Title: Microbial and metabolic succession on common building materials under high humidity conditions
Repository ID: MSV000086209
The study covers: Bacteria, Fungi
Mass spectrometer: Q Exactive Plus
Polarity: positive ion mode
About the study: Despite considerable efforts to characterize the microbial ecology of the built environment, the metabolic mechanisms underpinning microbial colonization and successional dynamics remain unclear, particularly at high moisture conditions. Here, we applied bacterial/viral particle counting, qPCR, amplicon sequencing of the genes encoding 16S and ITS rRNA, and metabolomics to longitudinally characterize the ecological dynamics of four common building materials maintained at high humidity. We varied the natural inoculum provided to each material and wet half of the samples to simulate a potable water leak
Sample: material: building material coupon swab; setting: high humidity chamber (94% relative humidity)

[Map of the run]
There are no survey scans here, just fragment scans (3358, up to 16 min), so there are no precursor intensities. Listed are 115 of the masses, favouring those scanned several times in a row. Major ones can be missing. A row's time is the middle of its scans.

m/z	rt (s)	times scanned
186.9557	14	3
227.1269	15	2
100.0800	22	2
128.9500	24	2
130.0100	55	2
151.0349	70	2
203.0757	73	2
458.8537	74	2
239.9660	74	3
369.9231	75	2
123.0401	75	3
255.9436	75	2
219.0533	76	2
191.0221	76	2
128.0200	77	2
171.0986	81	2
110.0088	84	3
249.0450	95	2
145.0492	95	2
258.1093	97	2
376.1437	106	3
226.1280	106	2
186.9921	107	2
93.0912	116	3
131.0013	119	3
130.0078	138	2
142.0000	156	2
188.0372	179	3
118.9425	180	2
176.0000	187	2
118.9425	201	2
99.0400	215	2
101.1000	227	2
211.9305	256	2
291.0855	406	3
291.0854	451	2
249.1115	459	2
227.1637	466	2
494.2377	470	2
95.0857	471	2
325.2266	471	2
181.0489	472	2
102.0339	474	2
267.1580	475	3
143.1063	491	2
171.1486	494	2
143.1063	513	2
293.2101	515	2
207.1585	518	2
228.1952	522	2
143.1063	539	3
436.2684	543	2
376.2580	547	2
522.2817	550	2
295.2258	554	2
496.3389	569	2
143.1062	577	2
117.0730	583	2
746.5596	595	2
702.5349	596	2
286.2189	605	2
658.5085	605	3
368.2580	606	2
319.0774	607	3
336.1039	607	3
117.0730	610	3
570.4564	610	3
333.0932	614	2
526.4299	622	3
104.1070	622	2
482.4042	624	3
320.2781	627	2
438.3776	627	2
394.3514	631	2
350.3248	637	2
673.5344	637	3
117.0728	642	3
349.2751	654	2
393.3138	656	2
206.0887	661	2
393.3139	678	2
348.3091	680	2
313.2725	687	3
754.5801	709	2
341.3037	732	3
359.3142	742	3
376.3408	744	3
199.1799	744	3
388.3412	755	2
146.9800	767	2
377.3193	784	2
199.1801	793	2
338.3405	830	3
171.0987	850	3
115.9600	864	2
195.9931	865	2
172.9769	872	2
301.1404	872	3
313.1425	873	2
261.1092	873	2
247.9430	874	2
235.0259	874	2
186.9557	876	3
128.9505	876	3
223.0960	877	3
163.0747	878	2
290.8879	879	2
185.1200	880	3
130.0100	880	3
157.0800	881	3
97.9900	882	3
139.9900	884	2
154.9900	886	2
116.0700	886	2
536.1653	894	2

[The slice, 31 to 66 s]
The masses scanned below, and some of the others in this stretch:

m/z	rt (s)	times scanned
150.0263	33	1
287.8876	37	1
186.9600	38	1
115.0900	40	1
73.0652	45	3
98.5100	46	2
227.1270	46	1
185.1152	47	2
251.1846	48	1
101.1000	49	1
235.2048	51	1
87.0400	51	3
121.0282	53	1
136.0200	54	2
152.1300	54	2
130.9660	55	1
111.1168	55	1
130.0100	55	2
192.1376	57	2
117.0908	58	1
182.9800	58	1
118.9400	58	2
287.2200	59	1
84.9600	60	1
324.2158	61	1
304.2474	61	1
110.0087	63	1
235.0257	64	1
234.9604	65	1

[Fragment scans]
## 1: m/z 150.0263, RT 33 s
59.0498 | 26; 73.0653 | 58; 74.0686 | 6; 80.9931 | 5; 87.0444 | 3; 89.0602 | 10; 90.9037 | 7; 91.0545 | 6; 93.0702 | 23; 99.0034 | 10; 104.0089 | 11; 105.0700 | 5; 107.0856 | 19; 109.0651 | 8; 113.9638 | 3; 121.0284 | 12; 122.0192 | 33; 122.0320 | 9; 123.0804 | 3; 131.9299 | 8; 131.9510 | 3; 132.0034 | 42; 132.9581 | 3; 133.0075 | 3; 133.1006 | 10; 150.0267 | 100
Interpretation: Best ion formula, uncertain: C8H5O3+. The selected precursor is its M+1 isotope peak.

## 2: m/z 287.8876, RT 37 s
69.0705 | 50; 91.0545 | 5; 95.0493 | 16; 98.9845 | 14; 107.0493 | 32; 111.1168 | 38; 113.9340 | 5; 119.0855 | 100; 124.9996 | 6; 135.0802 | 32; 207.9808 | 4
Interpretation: Small ions: 69.0705 C5H9+.

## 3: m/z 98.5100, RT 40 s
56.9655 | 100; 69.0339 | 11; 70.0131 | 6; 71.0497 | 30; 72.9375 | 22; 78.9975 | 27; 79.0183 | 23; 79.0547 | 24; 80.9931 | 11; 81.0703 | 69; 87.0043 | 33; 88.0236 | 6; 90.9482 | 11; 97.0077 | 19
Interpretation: Unassigned.

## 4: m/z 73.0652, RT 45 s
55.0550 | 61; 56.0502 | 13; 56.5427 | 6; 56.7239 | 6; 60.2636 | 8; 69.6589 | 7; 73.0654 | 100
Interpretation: Ion C4H9O+, likely [M+H]+ of C4H8O; structure open. Estimated probability 0.95. Likely class: Organooxygen compounds.
Fragment ions: 55.0550 C4H7+; 73.0654 C4H9O+ (precursor)
Possible structures for C4H8O [M+H]+ (probability): 2-methylpropanal, CC(C)C=O 0.08; Butanone, CCC(C)=O 0.08; Butanal, CCCC=O 0.08; other 0.76

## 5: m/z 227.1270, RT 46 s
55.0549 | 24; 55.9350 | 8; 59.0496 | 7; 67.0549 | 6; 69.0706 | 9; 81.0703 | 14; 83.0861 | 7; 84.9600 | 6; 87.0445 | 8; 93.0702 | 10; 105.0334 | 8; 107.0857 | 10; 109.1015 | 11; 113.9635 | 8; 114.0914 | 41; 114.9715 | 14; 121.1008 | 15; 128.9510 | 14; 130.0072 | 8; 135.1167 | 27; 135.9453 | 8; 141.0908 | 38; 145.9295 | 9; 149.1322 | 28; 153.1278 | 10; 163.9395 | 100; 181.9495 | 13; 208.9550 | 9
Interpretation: Ion C12H19O4+, likely [M+H]+ of C12H18O4; structure open. Estimated probability 0.87.
Fragment ions: 55.0549 C4H7+; 59.0496 C3H7O+; 67.0549 C5H7+; 69.0706 C5H9+; 81.0703 C6H9+; 83.0861 C6H11+; 87.0445 C4H7O2+; 93.0702 C7H9+; 105.0334 C7H5O+; 107.0857 C8H11+; 109.1015 C8H13+; 121.1008 C9H13+; 135.1167 C10H15+; 141.0908 C8H13O2+; 149.1322 C11H17+; 153.1278 C10H17O+
Possible structures for C12H18O4 [M+H]+ (probability): 1,3-Butyleneglycol dimethacrylate, C=C(C)C(=O)OCCC(C)OC(=O)C(=C)C 0.07; Butane-1,4-diyl bis(2-methylprop-2-enoate), C=C(C)C(=O)OCCCCOC(=O)C(=C)C 0.07; other 0.86

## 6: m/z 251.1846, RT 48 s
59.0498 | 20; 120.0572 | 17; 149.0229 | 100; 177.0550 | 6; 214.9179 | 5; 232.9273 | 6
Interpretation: Best ion formula, uncertain: C12H27O5+. The call may need more than this one scan. Some main peaks are unassigned, so the spectrum may be mixed.

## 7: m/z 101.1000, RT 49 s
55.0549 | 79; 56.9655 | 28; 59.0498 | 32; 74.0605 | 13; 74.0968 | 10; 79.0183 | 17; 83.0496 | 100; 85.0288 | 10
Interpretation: No confident match or formula.

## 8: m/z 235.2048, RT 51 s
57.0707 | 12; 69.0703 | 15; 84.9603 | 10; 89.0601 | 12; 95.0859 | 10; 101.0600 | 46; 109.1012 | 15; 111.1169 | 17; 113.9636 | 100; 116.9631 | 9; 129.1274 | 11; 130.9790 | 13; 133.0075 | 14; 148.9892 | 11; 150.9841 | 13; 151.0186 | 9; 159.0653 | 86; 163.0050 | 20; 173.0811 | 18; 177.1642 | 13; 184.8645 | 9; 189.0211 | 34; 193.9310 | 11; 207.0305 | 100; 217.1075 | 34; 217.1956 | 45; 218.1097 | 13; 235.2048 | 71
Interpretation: Best ion formula, uncertain: C16H27O+. Some main peaks are unassigned, so the spectrum may be mixed.

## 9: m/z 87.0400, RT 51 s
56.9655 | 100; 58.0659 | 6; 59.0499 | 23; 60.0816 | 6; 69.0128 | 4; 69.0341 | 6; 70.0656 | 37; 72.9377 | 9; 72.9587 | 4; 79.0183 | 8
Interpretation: Unknown.

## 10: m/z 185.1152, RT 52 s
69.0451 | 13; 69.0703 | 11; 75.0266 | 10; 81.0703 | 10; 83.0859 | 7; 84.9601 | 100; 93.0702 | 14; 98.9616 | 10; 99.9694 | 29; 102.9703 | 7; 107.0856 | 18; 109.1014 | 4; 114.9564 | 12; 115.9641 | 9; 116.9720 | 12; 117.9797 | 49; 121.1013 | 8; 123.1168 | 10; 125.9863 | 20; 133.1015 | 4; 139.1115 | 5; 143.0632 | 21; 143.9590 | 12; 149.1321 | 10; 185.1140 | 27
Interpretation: Ion formula C10H17O3+; adduct and structure open. This ion alone may not settle the call. Some main peaks are unassigned, so the spectrum may be mixed.

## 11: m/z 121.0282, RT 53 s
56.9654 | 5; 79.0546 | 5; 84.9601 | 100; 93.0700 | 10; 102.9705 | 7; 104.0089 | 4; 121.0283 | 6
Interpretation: Best ion formula, uncertain: C7H5O2+. This scan alone may not settle the call. Some main peaks are unassigned, so the spectrum may be mixed.

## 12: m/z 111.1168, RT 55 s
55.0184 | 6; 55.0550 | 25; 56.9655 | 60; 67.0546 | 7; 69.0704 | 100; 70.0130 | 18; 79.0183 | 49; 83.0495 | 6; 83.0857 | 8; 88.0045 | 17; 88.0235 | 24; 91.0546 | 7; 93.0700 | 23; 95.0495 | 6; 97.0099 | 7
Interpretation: Ion formula C8H15+; adduct and structure open. This scan alone may not settle the call.

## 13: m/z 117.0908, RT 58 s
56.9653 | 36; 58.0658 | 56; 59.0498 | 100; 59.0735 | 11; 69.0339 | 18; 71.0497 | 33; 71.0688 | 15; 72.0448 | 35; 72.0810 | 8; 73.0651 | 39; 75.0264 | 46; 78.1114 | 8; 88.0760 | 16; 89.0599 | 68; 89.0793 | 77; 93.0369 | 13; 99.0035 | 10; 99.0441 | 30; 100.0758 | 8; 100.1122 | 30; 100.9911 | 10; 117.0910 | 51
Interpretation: Best ion formula, uncertain: C6H13O2+. Some main peaks are unassigned, so the spectrum may be mixed.

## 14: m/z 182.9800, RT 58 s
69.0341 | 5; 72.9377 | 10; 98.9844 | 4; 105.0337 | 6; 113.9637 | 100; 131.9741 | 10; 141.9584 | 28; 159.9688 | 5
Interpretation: Likely inorganic or metal-containing ion. Estimated probability 0.80.

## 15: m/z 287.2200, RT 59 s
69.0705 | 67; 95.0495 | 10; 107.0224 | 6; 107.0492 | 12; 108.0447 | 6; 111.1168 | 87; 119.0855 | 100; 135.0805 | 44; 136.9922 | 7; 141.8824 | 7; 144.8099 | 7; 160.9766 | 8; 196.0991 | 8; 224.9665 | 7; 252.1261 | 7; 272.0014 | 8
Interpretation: Likely 2,2,4-Trimethyl-1,3-pentadienol diisobutyrate, CC(C)C(=O)OCC(C)(C)C(OC(=O)C(C)C)C(C)C (C16H30O4, [M+H]+). Estimated probability 0.78.
Fragment ions: 69.0705 C5H9+; 95.0495 C6H7O+; 107.0492 C7H7O+; 111.1168 C8H15+; 119.0855 C9H11+; 135.0805 C9H11O+
Possible structures for C16H30O4 [M+H]+ (probability): 2,2,4-Trimethyl-1,3-pentadienol diisobutyrate, CC(C)C(=O)OCC(C)(C)C(OC(=O)C(C)C)C(C)C 0.78; other 0.22

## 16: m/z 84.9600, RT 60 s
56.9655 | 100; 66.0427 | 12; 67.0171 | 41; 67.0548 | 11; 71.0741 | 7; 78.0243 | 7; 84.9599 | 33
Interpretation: Losses from the precursor: CO to 56.9655.

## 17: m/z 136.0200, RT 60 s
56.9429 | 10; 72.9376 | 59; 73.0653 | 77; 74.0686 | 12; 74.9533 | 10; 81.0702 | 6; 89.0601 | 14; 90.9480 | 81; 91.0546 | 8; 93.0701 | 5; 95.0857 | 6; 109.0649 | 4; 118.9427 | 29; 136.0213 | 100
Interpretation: Unassigned.

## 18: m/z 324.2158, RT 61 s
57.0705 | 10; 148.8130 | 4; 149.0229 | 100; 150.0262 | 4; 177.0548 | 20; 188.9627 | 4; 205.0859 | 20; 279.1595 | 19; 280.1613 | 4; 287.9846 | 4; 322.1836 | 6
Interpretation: Likely Dipentyl phthalate, CCCCCOC(=O)c1ccccc1C(=O)OCCCCC or a close isomer (C18H26O4, [M+NH4]+). Estimated probability 0.86. Likely class: Benzene and substituted derivatives.
Fragment ions: 57.0705 C4H9+; 149.0229 C8H5O3+; 177.0548 C10H9O3+; 279.1595 C16H23O4+
Possible structures for C18H26O4 [M+NH4]+ (probability): Dipentyl phthalate, CCCCCOC(=O)c1ccccc1C(=O)OCCCCC 0.30; Decyl hydrogen phthalate, CCCCCCCCCCOC(=O)c1ccccc1C(=O)O 0.03; other 0.67

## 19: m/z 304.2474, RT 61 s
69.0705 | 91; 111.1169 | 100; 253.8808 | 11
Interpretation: Likely 2,2,4-Trimethyl-1,3-pentadienol diisobutyrate, CC(C)C(=O)OCC(C)(C)C(OC(=O)C(C)C)C(C)C or a close isomer (C16H30O4, [M+NH4]+). Estimated probability 0.81. Likely class: Carboxylic acids and derivatives.
Fragment ions: 69.0705 C5H9+; 111.1169 C8H15+
Possible structures for C16H30O4 [M+NH4]+ (probability): 2,2,4-Trimethyl-1,3-pentadienol diisobutyrate, CC(C)C(=O)OCC(C)(C)C(OC(=O)C(C)C)C(C)C 0.45; other 0.55

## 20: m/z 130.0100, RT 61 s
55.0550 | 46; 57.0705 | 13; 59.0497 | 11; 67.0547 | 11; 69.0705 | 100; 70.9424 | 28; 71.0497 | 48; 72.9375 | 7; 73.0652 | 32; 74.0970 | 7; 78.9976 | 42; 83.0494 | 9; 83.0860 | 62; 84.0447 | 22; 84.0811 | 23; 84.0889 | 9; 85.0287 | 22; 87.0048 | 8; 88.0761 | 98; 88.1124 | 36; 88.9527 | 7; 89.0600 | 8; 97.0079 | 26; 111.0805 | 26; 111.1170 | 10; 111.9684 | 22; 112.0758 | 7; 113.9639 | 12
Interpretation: Small ions: 85.0287 C4H5O2+.

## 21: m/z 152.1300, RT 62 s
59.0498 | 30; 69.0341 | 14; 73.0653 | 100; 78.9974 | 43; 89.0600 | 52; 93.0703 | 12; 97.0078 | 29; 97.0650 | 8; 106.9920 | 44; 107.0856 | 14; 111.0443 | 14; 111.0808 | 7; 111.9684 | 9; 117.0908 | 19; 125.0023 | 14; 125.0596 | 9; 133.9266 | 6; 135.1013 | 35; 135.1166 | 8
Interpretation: Small ions: 107.0856 C8H11+, 93.0703 C7H9+.

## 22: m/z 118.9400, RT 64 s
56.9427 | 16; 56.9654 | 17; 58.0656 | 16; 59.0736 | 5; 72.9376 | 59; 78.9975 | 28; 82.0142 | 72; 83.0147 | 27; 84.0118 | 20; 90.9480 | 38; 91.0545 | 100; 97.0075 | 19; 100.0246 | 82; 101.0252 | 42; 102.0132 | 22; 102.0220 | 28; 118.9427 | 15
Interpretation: No confident match or formula.

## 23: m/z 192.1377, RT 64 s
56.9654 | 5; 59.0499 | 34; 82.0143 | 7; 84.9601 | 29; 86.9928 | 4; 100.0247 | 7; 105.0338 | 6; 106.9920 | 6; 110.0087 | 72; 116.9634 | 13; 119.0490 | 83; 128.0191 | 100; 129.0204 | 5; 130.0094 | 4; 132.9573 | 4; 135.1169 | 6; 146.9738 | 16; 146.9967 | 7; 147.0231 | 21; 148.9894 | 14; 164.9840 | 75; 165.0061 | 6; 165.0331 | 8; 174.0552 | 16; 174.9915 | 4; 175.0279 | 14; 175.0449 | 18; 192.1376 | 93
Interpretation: Ion formula C12H18NO+; adduct and structure open. This scan alone may not settle the call. Some main peaks are unassigned, so the spectrum may be mixed.

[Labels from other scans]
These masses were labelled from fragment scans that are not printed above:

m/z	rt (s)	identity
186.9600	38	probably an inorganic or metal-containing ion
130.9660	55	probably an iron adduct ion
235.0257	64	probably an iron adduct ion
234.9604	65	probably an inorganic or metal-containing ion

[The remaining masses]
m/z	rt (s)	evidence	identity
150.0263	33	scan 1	perhaps an isotope peak of C8H5O3+
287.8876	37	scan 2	unknown
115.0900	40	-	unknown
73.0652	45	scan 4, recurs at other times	probably C4H8O [M+H]+ (perhaps background, or a peak's tail)
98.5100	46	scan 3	unknown
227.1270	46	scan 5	probably C12H18O4 [M+H]+
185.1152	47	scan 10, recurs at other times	probably C10H17O3+ (the spectrum may be mixed) (perhaps background, or a peak's tail)
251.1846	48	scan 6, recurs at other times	tentatively C12H27O5+ (the spectrum may be mixed) (perhaps background, or a peak's tail)
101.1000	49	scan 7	unknown
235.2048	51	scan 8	tentatively C16H27O+ (the spectrum may be mixed)
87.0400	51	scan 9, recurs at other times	unknown (perhaps background, or a peak's tail)
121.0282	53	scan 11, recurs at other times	tentatively C7H5O2+ (the spectrum may be mixed) (perhaps background, or a peak's tail)
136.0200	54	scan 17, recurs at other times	unknown (perhaps background, or a peak's tail)
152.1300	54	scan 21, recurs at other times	unknown (perhaps background, or a peak's tail)
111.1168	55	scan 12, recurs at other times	probably C8H15+ (perhaps background, or a peak's tail)
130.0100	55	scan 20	unknown
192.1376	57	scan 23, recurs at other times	probably C12H18NO+ (the spectrum may be mixed) (perhaps background, or a peak's tail)
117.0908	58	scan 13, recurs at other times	tentatively C6H13O2+ (the spectrum may be mixed) (perhaps background, or a peak's tail)
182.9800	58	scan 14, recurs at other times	probably an inorganic or metal-containing ion (perhaps background, or a peak's tail)
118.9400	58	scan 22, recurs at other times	unknown (perhaps background, or a peak's tail)
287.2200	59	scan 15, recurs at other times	likely 2,2,4-Trimethyl-1,3-pentadienol diisobutyrate, C16H30O4 [M+H]+, usually a lab contaminant (perhaps background, or a peak's tail)
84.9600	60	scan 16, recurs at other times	unknown (perhaps background, or a peak's tail)
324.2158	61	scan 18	likely Dipentyl phthalate or an isomer, C18H26O4 [M+NH4]+, usually a lab contaminant
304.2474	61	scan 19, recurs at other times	likely 2,2,4-Trimethyl-1,3-pentadienol diisobutyrate or an isomer, C16H30O4 [M+NH4]+, usually a lab contaminant (perhaps background, or a peak's tail)
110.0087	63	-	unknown